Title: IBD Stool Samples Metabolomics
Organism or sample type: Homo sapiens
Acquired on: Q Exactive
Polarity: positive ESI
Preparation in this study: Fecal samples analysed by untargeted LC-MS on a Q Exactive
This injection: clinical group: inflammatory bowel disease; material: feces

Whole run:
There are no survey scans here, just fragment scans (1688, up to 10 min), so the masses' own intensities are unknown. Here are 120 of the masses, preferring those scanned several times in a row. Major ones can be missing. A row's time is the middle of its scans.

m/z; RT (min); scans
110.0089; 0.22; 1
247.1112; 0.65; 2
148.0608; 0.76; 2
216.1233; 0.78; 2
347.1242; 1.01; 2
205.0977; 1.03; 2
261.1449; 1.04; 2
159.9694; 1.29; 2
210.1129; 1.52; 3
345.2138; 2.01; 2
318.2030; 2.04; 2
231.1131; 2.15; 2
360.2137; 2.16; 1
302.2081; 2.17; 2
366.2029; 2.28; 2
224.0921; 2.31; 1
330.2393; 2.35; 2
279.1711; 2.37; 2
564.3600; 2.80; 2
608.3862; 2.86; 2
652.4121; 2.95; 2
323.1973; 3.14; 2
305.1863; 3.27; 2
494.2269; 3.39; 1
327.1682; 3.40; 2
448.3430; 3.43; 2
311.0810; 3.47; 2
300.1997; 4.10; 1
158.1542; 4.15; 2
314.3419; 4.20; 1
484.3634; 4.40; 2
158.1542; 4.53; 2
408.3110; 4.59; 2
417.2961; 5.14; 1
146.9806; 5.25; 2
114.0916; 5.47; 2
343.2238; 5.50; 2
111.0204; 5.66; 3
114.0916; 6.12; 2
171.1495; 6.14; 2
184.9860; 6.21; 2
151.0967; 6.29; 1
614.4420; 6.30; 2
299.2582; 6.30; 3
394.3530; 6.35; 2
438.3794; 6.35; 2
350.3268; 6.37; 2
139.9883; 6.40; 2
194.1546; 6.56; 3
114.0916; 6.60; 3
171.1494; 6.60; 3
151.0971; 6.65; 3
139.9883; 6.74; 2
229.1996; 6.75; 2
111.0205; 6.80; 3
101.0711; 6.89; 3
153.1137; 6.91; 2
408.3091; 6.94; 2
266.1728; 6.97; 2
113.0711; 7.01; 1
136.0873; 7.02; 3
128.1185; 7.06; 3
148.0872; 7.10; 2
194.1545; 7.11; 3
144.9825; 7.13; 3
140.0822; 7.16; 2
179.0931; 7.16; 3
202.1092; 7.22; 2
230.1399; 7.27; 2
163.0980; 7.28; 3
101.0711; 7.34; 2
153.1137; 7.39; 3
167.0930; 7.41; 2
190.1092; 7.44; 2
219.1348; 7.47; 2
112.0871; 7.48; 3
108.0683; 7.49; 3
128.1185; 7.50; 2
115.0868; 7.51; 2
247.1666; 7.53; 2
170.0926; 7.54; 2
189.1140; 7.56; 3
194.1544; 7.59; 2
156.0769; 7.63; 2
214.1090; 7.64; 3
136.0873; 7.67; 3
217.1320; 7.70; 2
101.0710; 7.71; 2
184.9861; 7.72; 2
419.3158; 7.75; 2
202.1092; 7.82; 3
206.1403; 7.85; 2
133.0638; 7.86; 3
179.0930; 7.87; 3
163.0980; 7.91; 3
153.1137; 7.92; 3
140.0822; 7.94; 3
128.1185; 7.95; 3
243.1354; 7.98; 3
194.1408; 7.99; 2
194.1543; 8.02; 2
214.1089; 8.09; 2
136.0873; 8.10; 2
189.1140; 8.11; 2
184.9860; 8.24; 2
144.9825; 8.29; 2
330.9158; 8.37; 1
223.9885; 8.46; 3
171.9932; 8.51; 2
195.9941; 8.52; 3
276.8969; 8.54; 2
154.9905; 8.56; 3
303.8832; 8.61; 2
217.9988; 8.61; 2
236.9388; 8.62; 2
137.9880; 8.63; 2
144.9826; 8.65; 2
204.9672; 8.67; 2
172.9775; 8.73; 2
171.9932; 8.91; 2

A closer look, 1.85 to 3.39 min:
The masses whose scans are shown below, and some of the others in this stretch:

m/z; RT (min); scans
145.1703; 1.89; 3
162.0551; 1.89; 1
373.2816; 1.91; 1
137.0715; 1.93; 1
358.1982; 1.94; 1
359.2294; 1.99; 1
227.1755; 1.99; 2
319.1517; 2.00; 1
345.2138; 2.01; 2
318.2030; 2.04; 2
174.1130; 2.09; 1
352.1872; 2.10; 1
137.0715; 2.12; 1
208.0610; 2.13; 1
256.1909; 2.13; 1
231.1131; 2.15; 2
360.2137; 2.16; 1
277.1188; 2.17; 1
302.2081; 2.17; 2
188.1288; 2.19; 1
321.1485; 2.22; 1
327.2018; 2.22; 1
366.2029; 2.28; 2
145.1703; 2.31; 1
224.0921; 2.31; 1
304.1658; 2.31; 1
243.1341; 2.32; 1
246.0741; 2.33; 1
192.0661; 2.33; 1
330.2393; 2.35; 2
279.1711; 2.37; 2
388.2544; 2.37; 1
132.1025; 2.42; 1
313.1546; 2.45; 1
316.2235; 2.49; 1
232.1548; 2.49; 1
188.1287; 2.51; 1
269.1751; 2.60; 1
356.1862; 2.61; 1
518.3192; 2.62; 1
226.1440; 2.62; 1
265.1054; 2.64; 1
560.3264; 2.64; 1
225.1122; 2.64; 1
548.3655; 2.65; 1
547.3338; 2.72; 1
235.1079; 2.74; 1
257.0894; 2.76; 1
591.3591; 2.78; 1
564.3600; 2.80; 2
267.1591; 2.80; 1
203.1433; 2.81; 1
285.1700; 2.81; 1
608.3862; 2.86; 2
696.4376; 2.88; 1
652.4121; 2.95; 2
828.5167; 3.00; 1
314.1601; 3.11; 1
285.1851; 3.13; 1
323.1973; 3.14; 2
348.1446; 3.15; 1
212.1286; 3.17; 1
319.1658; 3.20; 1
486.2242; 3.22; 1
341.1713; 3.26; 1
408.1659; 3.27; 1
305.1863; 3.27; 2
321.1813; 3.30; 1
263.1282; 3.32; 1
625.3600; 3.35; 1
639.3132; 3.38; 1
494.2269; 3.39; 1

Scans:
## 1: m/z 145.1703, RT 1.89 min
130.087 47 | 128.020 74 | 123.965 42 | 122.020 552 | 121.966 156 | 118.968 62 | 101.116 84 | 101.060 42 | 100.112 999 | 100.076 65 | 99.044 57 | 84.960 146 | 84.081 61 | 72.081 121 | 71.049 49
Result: Likely formula C8H20N2 ([M+H]+, ion C8H21N2+). Estimated probability 0.93. Class: Organonitrogen compounds.
Peak formulas, by exact mass:
  72.081 C4H10N+ (loss of C4H11N)
  100.112 C6H14N+ (loss of C2H7N)

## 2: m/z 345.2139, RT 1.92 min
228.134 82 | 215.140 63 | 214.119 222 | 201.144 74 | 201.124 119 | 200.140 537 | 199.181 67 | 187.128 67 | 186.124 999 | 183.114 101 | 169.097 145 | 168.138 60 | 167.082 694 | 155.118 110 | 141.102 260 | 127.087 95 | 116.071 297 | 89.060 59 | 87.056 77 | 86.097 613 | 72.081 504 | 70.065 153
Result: Likely formula C15H28N4O5 ([M+H]+, ion C15H29N4O5+). Estimated probability 0.96.
Peak formulas, by exact mass:
  70.065 C4H8N+
  72.081 C4H10N+
  86.097 C5H12N+
  87.056 C3H7N2O+
  89.060 C4H9O2+
  116.071 C5H10NO2+
  127.087 C6H11N2O+
  141.102 C7H13N2O+
  155.118 C8H15N2O+
  167.082 C8H11N2O2+
  168.138 C10H18NO+
  169.097 C8H13N2O2+
  183.114 C9H15N2O2+
  186.124 C8H16N3O2+
  199.181 C11H23N2O+
  200.140 C9H18N3O2+
  201.124 C9H17N2O3+
  214.119 C9H16N3O3+
  215.140 C10H19N2O3+
  228.134 C10H18N3O3+

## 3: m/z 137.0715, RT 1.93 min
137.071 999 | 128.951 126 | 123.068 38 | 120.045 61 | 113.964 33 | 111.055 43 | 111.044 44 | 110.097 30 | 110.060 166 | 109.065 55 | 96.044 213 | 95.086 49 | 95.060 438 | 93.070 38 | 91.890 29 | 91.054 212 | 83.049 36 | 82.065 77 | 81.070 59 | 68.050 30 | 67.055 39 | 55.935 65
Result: Composition C7H9N2O+; not identified further. Estimated probability 0.91.
Peak formulas, by exact mass:
  67.055 C5H7+ (loss of C2H2N2O)
  68.050 C4H6N+ (loss of C3H3NO)
  81.070 C6H9+ (loss of CN2O)
  82.065 C5H8N+ (loss of C2HNO)
  83.049 C5H7O+ (loss of C2H2N2)
  95.060 C5H7N2+ (loss of C2H2O)
  96.044 C5H6NO+ (loss of C2H3N)
  110.060 C6H8NO+ (loss of HCN)
  111.055 C5H7N2O+ (loss of C2H2)
  120.045 C7H6NO+ (loss of NH3)
  137.071 precursor

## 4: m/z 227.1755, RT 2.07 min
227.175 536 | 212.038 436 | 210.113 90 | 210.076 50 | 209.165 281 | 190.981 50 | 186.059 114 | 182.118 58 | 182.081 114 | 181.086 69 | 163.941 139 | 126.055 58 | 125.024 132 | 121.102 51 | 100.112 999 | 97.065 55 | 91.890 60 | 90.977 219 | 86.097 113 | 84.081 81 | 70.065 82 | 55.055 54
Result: Composition C12H23N2O2+; not identified further. Estimated probability 0.94.
Peak formulas, by exact mass:
  55.055 C4H7+
  70.065 C4H8N+
  84.081 C5H10N+
  86.097 C5H12N+
  97.065 C6H9O+
  100.112 C6H14N+
  121.102 C9H13+
  126.055 C6H8NO2+
  182.118 C10H16NO2+ (loss of C2H7N)
  209.165 C12H21N2O+ (loss of H2O)
  227.175 precursor

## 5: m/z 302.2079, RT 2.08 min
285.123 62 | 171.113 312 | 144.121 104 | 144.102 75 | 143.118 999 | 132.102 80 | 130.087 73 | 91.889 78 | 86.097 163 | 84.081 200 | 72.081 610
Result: Likely formula C14H27N3O4 ([M+H]+, ion C14H28N3O4+). Estimated probability 0.97.
Peak formulas, by exact mass:
  72.081 C4H10N+
  84.081 C5H10N+
  86.097 C5H12N+
  130.087 C6H12NO2+
  132.102 C6H14NO2+
  143.118 C7H15N2O+
  144.102 C7H14NO2+
  171.113 C8H15N2O2+
Structure candidates for C14H27N3O4 [M+H]+, most likely first:
  Ala-Val-Ile, CCC(C)C(NC(=O)C(NC(=O)C(C)N)C(C)C)C(=O)O (17%)
  Ala-Val-Leu, CC(C)CC(NC(=O)C(NC(=O)C(C)N)C(C)C)C(=O)O (12%)
  something else (71%)

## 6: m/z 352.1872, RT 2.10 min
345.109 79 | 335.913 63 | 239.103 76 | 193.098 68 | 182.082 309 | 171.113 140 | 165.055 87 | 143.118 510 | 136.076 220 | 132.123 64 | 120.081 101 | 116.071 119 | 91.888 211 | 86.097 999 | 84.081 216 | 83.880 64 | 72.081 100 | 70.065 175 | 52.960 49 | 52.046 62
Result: Likely formula C17H25N3O5 ([M+H]+, ion C17H26N3O5+). Estimated probability 0.98. Class: Polypeptides.
Peak formulas, by exact mass:
  70.065 C4H8N+
  72.081 C4H10N+
  84.081 C5H10N+
  86.097 C5H12N+
  116.071 C5H10NO2+
  120.081 C8H10N+
  136.076 C8H10NO+
  143.118 C7H15N2O+
  165.055 C9H9O3+
  171.113 C8H15N2O2+
  182.082 C9H12NO3+
  193.098 C10H13N2O2+
  239.103 C11H15N2O4+
Structure candidates for C17H25N3O5 [M+H]+, most likely first:
  Ile-Gly-Tyr, CCC(C)C(N)C(=O)NCC(=O)NC(Cc1ccc(O)cc1)C(=O)O (47%)
  Gly-Leu-Tyr, CC(C)CC(NC(=O)CN)C(=O)NC(Cc1ccc(O)cc1)C(=O)O (5%)
  Leu-Gly-Tyr, CC(C)CC(N)C(=O)NCC(=O)NC(Cc1ccc(O)cc1)C(=O)O (3%)
  something else (45%)

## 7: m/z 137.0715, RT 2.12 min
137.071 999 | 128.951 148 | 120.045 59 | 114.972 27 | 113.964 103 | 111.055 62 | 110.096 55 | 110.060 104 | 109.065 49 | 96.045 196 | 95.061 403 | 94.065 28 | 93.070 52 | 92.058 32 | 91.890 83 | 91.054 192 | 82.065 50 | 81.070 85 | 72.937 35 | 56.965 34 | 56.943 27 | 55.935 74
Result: Composition C7H9N2O+; not identified further. Estimated probability 0.91.
Peak formulas, by exact mass:
  81.070 C6H9+ (loss of CN2O)
  82.065 C5H8N+ (loss of C2HNO)
  94.065 C6H8N+ (loss of HNCO)
  95.061 C5H7N2+ (loss of C2H2O)
  96.045 C5H6NO+ (loss of C2H3N)
  110.060 C6H8NO+ (loss of HCN)
  111.055 C5H7N2O+ (loss of C2H2)
  120.045 C7H6NO+ (loss of NH3)
  137.071 precursor

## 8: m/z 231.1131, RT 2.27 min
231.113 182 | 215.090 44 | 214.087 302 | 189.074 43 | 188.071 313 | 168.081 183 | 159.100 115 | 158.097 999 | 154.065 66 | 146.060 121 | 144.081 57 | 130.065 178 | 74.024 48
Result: [M+H]+, C13H14N2O2, CC1NC(C(=O)O)Cc2c1[nH]c1ccccc21, Tetrahydroharman-3-carboxylic acid [level 2]. Class: Alkaloids and derivatives / Harmala alkaloids.
Peak formulas, by exact mass:
  74.024 C2H4NO2+
  130.065 C9H8N+ indolylmethyl (quinolinium)
  144.081 C10H10N+ (loss of C3H5NO2)
  146.060 C9H8NO+ (loss of C4H7NO)
  154.065 C11H8N+ (loss of C2H7NO2)
  158.097 C11H12N+ (loss of C2H3NO2)
  168.081 C12H10N+ (loss of CH5NO2)
  188.071 C11H10NO2+ (loss of C2H5N)
  214.087 C13H12NO2+ (loss of NH3)
  231.113 precursor

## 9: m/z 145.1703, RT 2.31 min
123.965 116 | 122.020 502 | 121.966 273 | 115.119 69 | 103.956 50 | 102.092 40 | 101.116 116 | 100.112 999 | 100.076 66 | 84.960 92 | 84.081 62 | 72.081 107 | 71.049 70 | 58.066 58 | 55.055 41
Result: Likely formula C8H20N2 ([M+H]+, ion C8H21N2+). Estimated probability 0.93. Class: Organonitrogen compounds.
Peak formulas, by exact mass:
  55.055 C4H7+
  58.066 C3H8N+ (loss of C5H13N)
  72.081 C4H10N+ (loss of C4H11N)
  100.112 C6H14N+ (loss of C2H7N)

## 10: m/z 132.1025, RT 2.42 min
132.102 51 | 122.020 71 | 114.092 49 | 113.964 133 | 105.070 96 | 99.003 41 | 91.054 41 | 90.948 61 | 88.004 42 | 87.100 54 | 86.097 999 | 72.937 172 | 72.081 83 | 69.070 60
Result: Composition C6H14NO2+; not identified further. Estimated probability 1.00. Class: Carboxylic acids and derivatives. May be an in-source fragment.
Peak formulas, by exact mass:
  69.070 C5H9+ (loss of CH5NO2)
  72.081 C4H10N+ (loss of C2H4O2)
  86.097 C5H12N+ (loss of CH2O2)
  114.092 C6H12NO+ (loss of H2O)
  132.102 precursor

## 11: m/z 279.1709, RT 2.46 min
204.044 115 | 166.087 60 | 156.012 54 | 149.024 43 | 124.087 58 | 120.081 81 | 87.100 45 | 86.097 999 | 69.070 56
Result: Likely formula C15H22N2O3 ([M+H]+, ion C15H23N2O3+). Estimated probability 0.97. Class: Carboxylic acids and derivatives.
Peak formulas, by exact mass:
  69.070 C5H9+
  86.097 C5H12N+
  120.081 C8H10N+
  149.024 C8H5O3+
  166.087 C9H12NO2+
Structure candidates for C15H22N2O3 [M+H]+, most likely first:
  H-Ile-Phe, CCC(C)C(N)C(=O)NC(Cc1ccccc1)C(=O)O (16%)
  H-Leu-Phe-OH, CC(C)CC(N)C(=O)NC(Cc1ccccc1)C(=O)O (12%)
  something else (72%)

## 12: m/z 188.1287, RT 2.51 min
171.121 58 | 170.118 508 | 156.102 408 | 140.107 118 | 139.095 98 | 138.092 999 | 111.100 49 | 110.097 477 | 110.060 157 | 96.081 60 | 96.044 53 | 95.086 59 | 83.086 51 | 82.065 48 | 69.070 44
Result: Likely formula C9H17NO3 ([M+H]+, ion C9H18NO3+). Estimated probability 0.99.
Peak formulas, by exact mass:
  69.070 C5H9+
  82.065 C5H8N+
  83.086 C6H11+
  95.086 C7H11+ (loss of C2H7NO3)
  96.044 C5H6NO+
  96.081 C6H10N+ (loss of C3H8O3)
  110.060 C6H8NO+
  110.097 C7H12N+ (loss of C2H6O3)
  138.092 C8H12NO+
  140.107 C8H14NO+ (loss of CH4O2)
  156.102 C8H14NO2+ (loss of CH4O)
  170.118 C9H16NO2+ (loss of H2O)

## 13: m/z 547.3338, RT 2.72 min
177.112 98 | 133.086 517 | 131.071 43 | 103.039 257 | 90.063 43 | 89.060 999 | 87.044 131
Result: Likely dodecaethylene glycol, OCCOCCOCCOCCOCCOCCOCCOCCOCCOCCOCCOCCO (C24H50O13, [M+H]+). Estimated probability 0.83. Class: Organooxygen compounds.
Peak formulas, by exact mass:
  87.044 C4H7O2+
  89.060 C4H9O2+ (*CCOCCO)
  103.039 C4H7O3+
  131.071 C6H11O3+
  133.086 C6H13O3+ (*CCOCCOCCO)
  177.112 C8H17O4+ (*CCOCCOCCOCCO)
Structure candidates for C24H50O13 [M+H]+, most likely first:
  dodecaethylene glycol, OCCOCCOCCOCCOCCOCCOCCOCCOCCOCCOCCOCCO (83%)
  something else (17%)

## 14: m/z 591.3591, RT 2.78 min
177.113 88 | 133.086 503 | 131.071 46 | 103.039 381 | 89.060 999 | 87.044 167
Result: Formula C26H54O14, ion [M+H]+. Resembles HO-PEG13-OH (OCCOCCOCCOCCOCCOCCOCCOCCOCCOCCOCCOCCOCCO) but not peak for peak; possibly an isomer.
Peak formulas, by exact mass:
  87.044 C4H7O2+
  89.060 C4H9O2+
  131.071 C6H11O3+
  133.086 C6H13O3+
  177.113 C8H17O4+

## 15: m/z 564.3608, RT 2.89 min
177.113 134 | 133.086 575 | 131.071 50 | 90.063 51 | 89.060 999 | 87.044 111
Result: Comes out with scan 13, and together they fit one molecule, C24H50O13, as [M+H]+ there and [M+NH4]+ here. Neutral formula C24H50O13 ([M+NH4]+); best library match dodecaethylene glycol, SMILES C(COCCOCCOCCOCCOCCOCCOCCOCCO)OCCOCCOCCO.
Peak formulas, by exact mass:
  87.044 C4H7O2+
  89.060 C4H9O2+ (*CCOCCO)
  131.071 C6H11O3+
  133.086 C6H13O3+ (*CCOCCOCCO)
  177.113 C8H17O4+ (*CCOCCOCCOCCO)

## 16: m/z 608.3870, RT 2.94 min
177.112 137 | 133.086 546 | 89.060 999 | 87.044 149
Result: Elutes with scan 14, and the two masses fit one molecule, C26H54O14, as [M+H]+ there and [M+NH4]+ here. Formula C26H54O14, ion [M+NH4]+. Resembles HO-PEG13-OH (OCCOCCOCCOCCOCCOCCOCCOCCOCCOCCOCCOCCOCCO) but not peak for peak; possibly an isomer.
Peak formulas, by exact mass:
  87.044 C4H7O2+
  89.060 C4H9O2+
  133.086 C6H13O3+
  177.112 C8H17O4+

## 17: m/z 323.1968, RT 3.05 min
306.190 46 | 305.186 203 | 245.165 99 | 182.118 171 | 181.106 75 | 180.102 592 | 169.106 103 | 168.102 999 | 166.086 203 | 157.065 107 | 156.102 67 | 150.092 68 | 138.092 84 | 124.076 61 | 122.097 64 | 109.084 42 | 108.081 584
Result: Tentative composition C17H27N2O4+. Estimated probability 0.64.
Peak formulas, by exact mass:
  108.081 C7H10N+
  122.097 C8H12N+
  124.076 C7H10NO+
  138.092 C8H12NO+
  150.092 C9H12NO+
  156.102 C8H14NO2+
  157.065 C11H9O+
  166.086 C9H12NO2+
  168.102 C9H14NO2+
  180.102 C10H14NO2+
  182.118 C10H16NO2+
  245.165 C15H21N2O+ (loss of C2H6O3)
  305.186 C17H25N2O3+ (loss of H2O)

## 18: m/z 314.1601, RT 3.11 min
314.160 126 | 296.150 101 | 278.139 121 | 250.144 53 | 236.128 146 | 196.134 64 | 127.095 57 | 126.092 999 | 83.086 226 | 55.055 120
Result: Composition C15H24NO6+; not identified further. Estimated probability 0.97.
Peak formulas, by exact mass:
  55.055 C4H7+
  83.086 C6H11+
  126.092 C7H12NO+
  196.134 C11H18NO2+
  236.128 C13H18NO3+ (loss of C2H6O3)
  250.144 C14H20NO3+ (loss of CH2O2 + H2O)
  278.139 C15H20NO4+ (loss of 2 H2O)
  296.150 C15H22NO5+ (loss of H2O)
  314.160 precursor

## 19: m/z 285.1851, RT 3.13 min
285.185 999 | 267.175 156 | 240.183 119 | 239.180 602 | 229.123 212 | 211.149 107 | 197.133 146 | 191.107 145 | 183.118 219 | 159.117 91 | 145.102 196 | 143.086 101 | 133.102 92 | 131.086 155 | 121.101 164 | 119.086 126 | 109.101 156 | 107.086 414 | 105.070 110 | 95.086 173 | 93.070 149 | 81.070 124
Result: Composition C19H25O2+; not identified further. Estimated probability 1.00.
Peak formulas, by exact mass:
  81.070 C6H9+
  93.070 C7H9+
  95.086 C7H11+
  105.070 C8H9+
  107.086 C8H11+
  109.101 C8H13+
  119.086 C9H11+
  121.101 C9H13+
  131.086 C10H11+
  133.102 C10H13+
  143.086 C11H11+
  145.102 C11H13+
  159.117 C12H15+
  183.118 C14H15+
  191.107 C12H15O2+ (loss of C7H10)
  197.133 C15H17+ (loss of C4H8O2)
  211.149 C16H19+ (loss of C3H6O2)
  229.123 C15H17O2+ (loss of C4H8)
  239.180 C18H23+ (loss of CH2O2)
  267.175 C19H23O+ (loss of H2O)
  285.185 precursor

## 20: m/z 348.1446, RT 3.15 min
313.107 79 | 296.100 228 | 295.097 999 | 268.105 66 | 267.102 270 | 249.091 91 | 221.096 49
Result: Composition C18H22NO6+; not identified further. Estimated probability 0.99.
Peak formulas, by exact mass:
  221.096 C16H13O+
  249.091 C17H13O2+
  267.102 C17H15O3+
  295.097 C18H15O4+ (loss of 2 H2O + NH3)
  313.107 C18H17O5+ (loss of H2O + NH3)

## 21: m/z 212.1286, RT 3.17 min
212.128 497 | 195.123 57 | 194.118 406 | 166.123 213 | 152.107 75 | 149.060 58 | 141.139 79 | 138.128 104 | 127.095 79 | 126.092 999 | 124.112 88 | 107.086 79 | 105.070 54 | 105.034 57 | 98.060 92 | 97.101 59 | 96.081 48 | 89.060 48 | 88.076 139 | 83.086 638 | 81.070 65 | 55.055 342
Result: Likely formula C11H17NO3 ([M+H]+, ion C11H18NO3+). Estimated probability 0.85.
Peak formulas, by exact mass:
  55.055 C4H7+
  81.070 C6H9+
  83.086 C6H11+
  88.076 C4H10NO+
  96.081 C6H10N+
  97.101 C7H13+
  98.060 C5H8NO+
  105.034 C7H5O+
  105.070 C8H9+
  107.086 C8H11+
  124.112 C8H14N+ (loss of C3H4O3)
  126.092 C7H12NO+ (loss of C4H6O2)
  138.128 C9H16N+ (loss of C2H2O3)
  149.060 C9H9O2+
  152.107 C9H14NO+ (loss of C2H4O2)
  166.123 C10H16NO+ (loss of CH2O2)
  194.118 C11H16NO2+ (loss of H2O)
  212.128 precursor

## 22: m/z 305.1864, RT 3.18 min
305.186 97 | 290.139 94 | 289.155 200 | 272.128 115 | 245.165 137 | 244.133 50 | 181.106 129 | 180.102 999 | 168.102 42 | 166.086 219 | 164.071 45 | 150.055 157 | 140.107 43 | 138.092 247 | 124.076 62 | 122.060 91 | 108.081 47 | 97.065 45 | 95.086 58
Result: Likely formula C17H24N2O3 ([M+H]+, ion C17H25N2O3+). Estimated probability 0.78.
Peak formulas, by exact mass:
  95.086 C7H11+
  97.065 C6H9O+
  108.081 C7H10N+
  122.060 C7H8NO+
  124.076 C7H10NO+
  138.092 C8H12NO+
  140.107 C8H14NO+
  150.055 C8H8NO2+
  164.071 C9H10NO2+
  166.086 C9H12NO2+
  168.102 C9H14NO2+
  180.102 C10H14NO2+
  244.133 C15H18NO2+ (loss of C2H7NO)
  245.165 C15H21N2O+ (loss of C2H4O2)
  289.155 C16H21N2O3+ (loss of CH4)
  305.186 precursor

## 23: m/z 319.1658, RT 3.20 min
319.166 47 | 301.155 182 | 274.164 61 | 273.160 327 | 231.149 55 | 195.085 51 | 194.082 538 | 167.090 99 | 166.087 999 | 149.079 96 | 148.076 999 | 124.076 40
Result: Likely formula C17H22N2O4 ([M+H]+, ion C17H23N2O4+). Estimated probability 0.96.
Peak formulas, by exact mass:
  124.076 C7H10NO+
  148.076 C9H10NO+
  166.087 C9H12NO2+
  194.082 C10H12NO3+
  231.149 C14H19N2O+ (loss of C3H4O3)
  273.160 C16H21N2O2+ (loss of CH2O2)
  301.155 C17H21N2O3+ (loss of H2O)
  319.166 precursor

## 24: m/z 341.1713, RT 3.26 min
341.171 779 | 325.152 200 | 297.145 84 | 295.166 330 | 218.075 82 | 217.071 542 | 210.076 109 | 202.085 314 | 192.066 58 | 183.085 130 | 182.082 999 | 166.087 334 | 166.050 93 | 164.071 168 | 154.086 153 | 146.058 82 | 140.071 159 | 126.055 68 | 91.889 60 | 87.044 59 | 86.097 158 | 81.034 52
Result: Composition C16H25N2O6+; not identified further. Estimated probability 0.99. Class: Carboxylic acids and derivatives.
Peak formulas, by exact mass:
  81.034 C5H5O+
  86.097 C5H12N+
  87.044 C4H7O2+
  126.055 C6H8NO2+
  140.071 C7H10NO2+
  154.086 C8H12NO2+
  164.071 C9H10NO2+
  166.050 C8H8NO3+
  166.087 C9H12NO2+
  182.082 C9H12NO3+
  192.066 C10H10NO3+
  210.076 C10H12NO4+
  217.071 C9H13O6+
  295.166 C15H23N2O4+ (loss of CH2O2)
  297.145 C14H21N2O5+ (loss of C2H4O)
  325.152 C16H23NO6+•
  341.171 precursor

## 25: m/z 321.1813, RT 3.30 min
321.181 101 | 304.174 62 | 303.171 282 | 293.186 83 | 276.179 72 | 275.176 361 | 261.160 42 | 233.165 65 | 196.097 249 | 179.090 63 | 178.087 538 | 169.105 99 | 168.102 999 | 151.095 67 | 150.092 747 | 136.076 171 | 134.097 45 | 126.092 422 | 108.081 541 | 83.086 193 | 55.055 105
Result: Composition C17H25N2O4+; not identified further. Estimated probability 1.00.
Peak formulas, by exact mass:
  55.055 C4H7+
  83.086 C6H11+
  108.081 C7H10N+
  126.092 C7H12NO+
  134.097 C9H12N+
  136.076 C8H10NO+
  150.092 C9H12NO+
  168.102 C9H14NO2+
  178.087 C10H12NO2+
  196.097 C10H14NO3+
  233.165 C14H21N2O+ (loss of C3H4O3)
  261.160 C15H21N2O2+ (loss of C2H4O2)
  275.176 C16H23N2O2+ (loss of CH2O2)
  293.186 C16H25N2O3+ (loss of CO)
  303.171 C17H23N2O3+ (loss of H2O)
  321.181 precursor

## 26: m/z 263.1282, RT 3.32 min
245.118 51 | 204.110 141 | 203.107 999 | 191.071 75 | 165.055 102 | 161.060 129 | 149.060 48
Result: Composition C15H19O4+; not identified further. Estimated probability 1.00.
Peak formulas, by exact mass:
  149.060 C9H9O2+
  161.060 C10H9O2+
  165.055 C9H9O3+ (loss of C6H10O)
  191.071 C11H11O3+ (loss of C4H8O)
  203.107 C13H15O2+ (loss of C2H4O2)
  245.118 C15H17O3+ (loss of H2O)

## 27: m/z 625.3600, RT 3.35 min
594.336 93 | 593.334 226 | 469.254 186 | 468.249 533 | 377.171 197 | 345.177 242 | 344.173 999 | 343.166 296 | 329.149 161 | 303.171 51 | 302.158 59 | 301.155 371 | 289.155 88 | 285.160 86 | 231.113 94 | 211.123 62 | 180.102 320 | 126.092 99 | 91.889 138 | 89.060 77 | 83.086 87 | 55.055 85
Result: Likely formula C34H48N4O7 ([M+H]+, ion C34H49N4O7+). Estimated probability 0.95. Class: Tetrapyrroles and derivatives.
Peak formulas, by exact mass:
  55.055 C4H7+
  83.086 C6H11+
  126.092 C7H12NO+
  180.102 C10H14NO2+
  211.123 C14H15N2+
  231.113 C13H15N2O2+
  285.160 C17H21N2O2+
  289.155 C16H21N2O3+
  301.155 C17H21N2O3+
  303.171 C17H23N2O3+
  329.149 C15H23NO7+•
  343.166 C19H23N2O4+
  344.173 C19H24N2O4+•
  377.171 C19H25N2O6+
  468.249 C26H34N3O5+
  593.334 C33H45N4O6+ (loss of CH4O)

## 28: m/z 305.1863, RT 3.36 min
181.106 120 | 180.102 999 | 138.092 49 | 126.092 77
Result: C17H25N2O3+ fits the precursor's mass; [M+H]+ of C17H24N2O3. Structure not assigned.
Peak formulas, by exact mass:
  126.092 C7H12NO+
  138.092 C8H12NO+
  180.102 C10H14NO2+

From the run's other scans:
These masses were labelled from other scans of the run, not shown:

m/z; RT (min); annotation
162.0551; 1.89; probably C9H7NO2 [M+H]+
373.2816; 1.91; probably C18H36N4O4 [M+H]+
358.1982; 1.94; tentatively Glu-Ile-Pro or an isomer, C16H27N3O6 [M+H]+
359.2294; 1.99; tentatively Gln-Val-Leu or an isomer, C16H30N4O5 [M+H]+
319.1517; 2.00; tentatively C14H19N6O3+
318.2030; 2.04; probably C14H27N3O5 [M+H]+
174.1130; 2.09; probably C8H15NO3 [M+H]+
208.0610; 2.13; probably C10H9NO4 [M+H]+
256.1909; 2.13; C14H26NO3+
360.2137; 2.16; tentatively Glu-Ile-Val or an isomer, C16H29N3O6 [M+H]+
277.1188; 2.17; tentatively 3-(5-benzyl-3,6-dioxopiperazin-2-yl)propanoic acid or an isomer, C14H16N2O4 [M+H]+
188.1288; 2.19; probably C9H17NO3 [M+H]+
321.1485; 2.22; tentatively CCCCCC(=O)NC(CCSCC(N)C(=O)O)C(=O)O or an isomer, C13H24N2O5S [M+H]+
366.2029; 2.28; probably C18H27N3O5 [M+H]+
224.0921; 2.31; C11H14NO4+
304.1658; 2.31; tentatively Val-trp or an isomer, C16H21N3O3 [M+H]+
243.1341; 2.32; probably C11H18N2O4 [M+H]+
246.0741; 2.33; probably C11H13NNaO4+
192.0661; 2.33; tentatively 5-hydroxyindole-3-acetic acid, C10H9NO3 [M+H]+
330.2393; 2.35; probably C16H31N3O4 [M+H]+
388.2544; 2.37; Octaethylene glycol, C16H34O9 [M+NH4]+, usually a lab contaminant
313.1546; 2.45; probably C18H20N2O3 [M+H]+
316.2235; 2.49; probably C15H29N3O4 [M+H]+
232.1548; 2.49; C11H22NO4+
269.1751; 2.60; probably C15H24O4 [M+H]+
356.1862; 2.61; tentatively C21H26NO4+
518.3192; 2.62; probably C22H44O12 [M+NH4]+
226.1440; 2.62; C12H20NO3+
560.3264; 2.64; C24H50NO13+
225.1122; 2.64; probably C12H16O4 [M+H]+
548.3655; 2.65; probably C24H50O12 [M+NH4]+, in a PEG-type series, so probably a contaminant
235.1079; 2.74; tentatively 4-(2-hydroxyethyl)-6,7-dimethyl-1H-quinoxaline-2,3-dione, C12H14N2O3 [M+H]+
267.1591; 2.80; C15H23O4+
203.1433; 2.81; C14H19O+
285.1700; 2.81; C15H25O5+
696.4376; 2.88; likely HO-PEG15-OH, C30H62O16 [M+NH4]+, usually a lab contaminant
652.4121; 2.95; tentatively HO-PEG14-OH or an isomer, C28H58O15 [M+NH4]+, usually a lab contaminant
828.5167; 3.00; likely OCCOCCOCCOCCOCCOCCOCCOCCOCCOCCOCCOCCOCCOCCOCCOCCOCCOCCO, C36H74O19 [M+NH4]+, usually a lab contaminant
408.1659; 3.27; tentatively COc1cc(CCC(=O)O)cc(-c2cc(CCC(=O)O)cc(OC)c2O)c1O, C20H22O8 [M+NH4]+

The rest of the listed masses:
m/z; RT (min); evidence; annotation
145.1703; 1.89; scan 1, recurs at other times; probably C8H20N2 [M+H]+ (perhaps background, or a peak's tail)
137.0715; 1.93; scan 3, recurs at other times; C7H9N2O+ (perhaps background, or a peak's tail)
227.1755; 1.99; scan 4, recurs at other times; C12H23N2O2+ (perhaps background, or a peak's tail)
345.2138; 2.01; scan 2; probably C15H28N4O5 [M+H]+
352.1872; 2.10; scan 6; probably C17H25N3O5 [M+H]+
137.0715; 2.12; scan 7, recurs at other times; C7H9N2O+ (perhaps background, or a peak's tail)
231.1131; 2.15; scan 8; putatively Tetrahydroharman-3-carboxylic acid, C13H14N2O2 [M+H]+
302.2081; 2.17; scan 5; probably C14H27N3O4 [M+H]+
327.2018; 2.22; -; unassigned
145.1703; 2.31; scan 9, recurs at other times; probably C8H20N2 [M+H]+ (perhaps background, or a peak's tail)
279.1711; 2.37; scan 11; probably C15H22N2O3 [M+H]+
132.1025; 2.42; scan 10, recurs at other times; C6H14NO2+ (perhaps background, or a peak's tail)
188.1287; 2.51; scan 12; probably C9H17NO3 [M+H]+
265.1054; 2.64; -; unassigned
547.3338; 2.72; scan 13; likely dodecaethylene glycol, C24H50O13 [M+H]+, usually a lab contaminant
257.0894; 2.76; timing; probably [M+Na]+ of the molecule that gives 235.1079 (C12H14N2O3)
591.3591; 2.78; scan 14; tentatively HO-PEG13-OH or an isomer, C26H54O14 [M+H]+, usually a lab contaminant
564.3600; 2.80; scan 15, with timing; probably [M+NH4]+ of the molecule that gives 547.3338 (likely dodecaethylene glycol), usually a lab contaminant
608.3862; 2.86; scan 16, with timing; probably [M+NH4]+ of the molecule that gives 591.3591 (tentatively HO-PEG13-OH or an isomer), usually a lab contaminant
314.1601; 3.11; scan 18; C15H24NO6+
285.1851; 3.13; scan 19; C19H25O2+
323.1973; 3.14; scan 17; tentatively C17H27N2O4+
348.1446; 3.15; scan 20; C18H22NO6+
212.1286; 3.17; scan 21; probably C11H17NO3 [M+H]+
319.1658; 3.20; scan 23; probably C17H22N2O4 [M+H]+
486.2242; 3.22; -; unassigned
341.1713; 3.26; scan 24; C16H25N2O6+
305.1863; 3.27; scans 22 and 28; probably C17H24N2O3 [M+H]+
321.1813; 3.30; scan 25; C17H25N2O4+
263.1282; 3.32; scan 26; C15H19O4+
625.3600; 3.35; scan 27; probably C34H48N4O7 [M+H]+
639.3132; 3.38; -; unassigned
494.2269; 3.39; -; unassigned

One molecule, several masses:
- At 2.72 min, 2 masses probably come from one molecule, likely dodecaethylene glycol (C24H50O13), usually a lab contaminant: 547.3338 [M+H]+ and 564.3600 [M+NH4]+.
- At 2.74 min, 2 masses probably come from one molecule, tentatively 4-(2-hydroxyethyl)-6,7-dimethyl-1H-quinoxaline-2,3-dione (C12H14N2O3): 235.1079 [M+H]+ and 257.0894 [M+Na]+.
- At 2.78 min, 2 masses probably come from one molecule, tentatively HO-PEG13-OH or an isomer (C26H54O14), usually a lab contaminant: 591.3591 [M+H]+ and 608.3862 [M+NH4]+.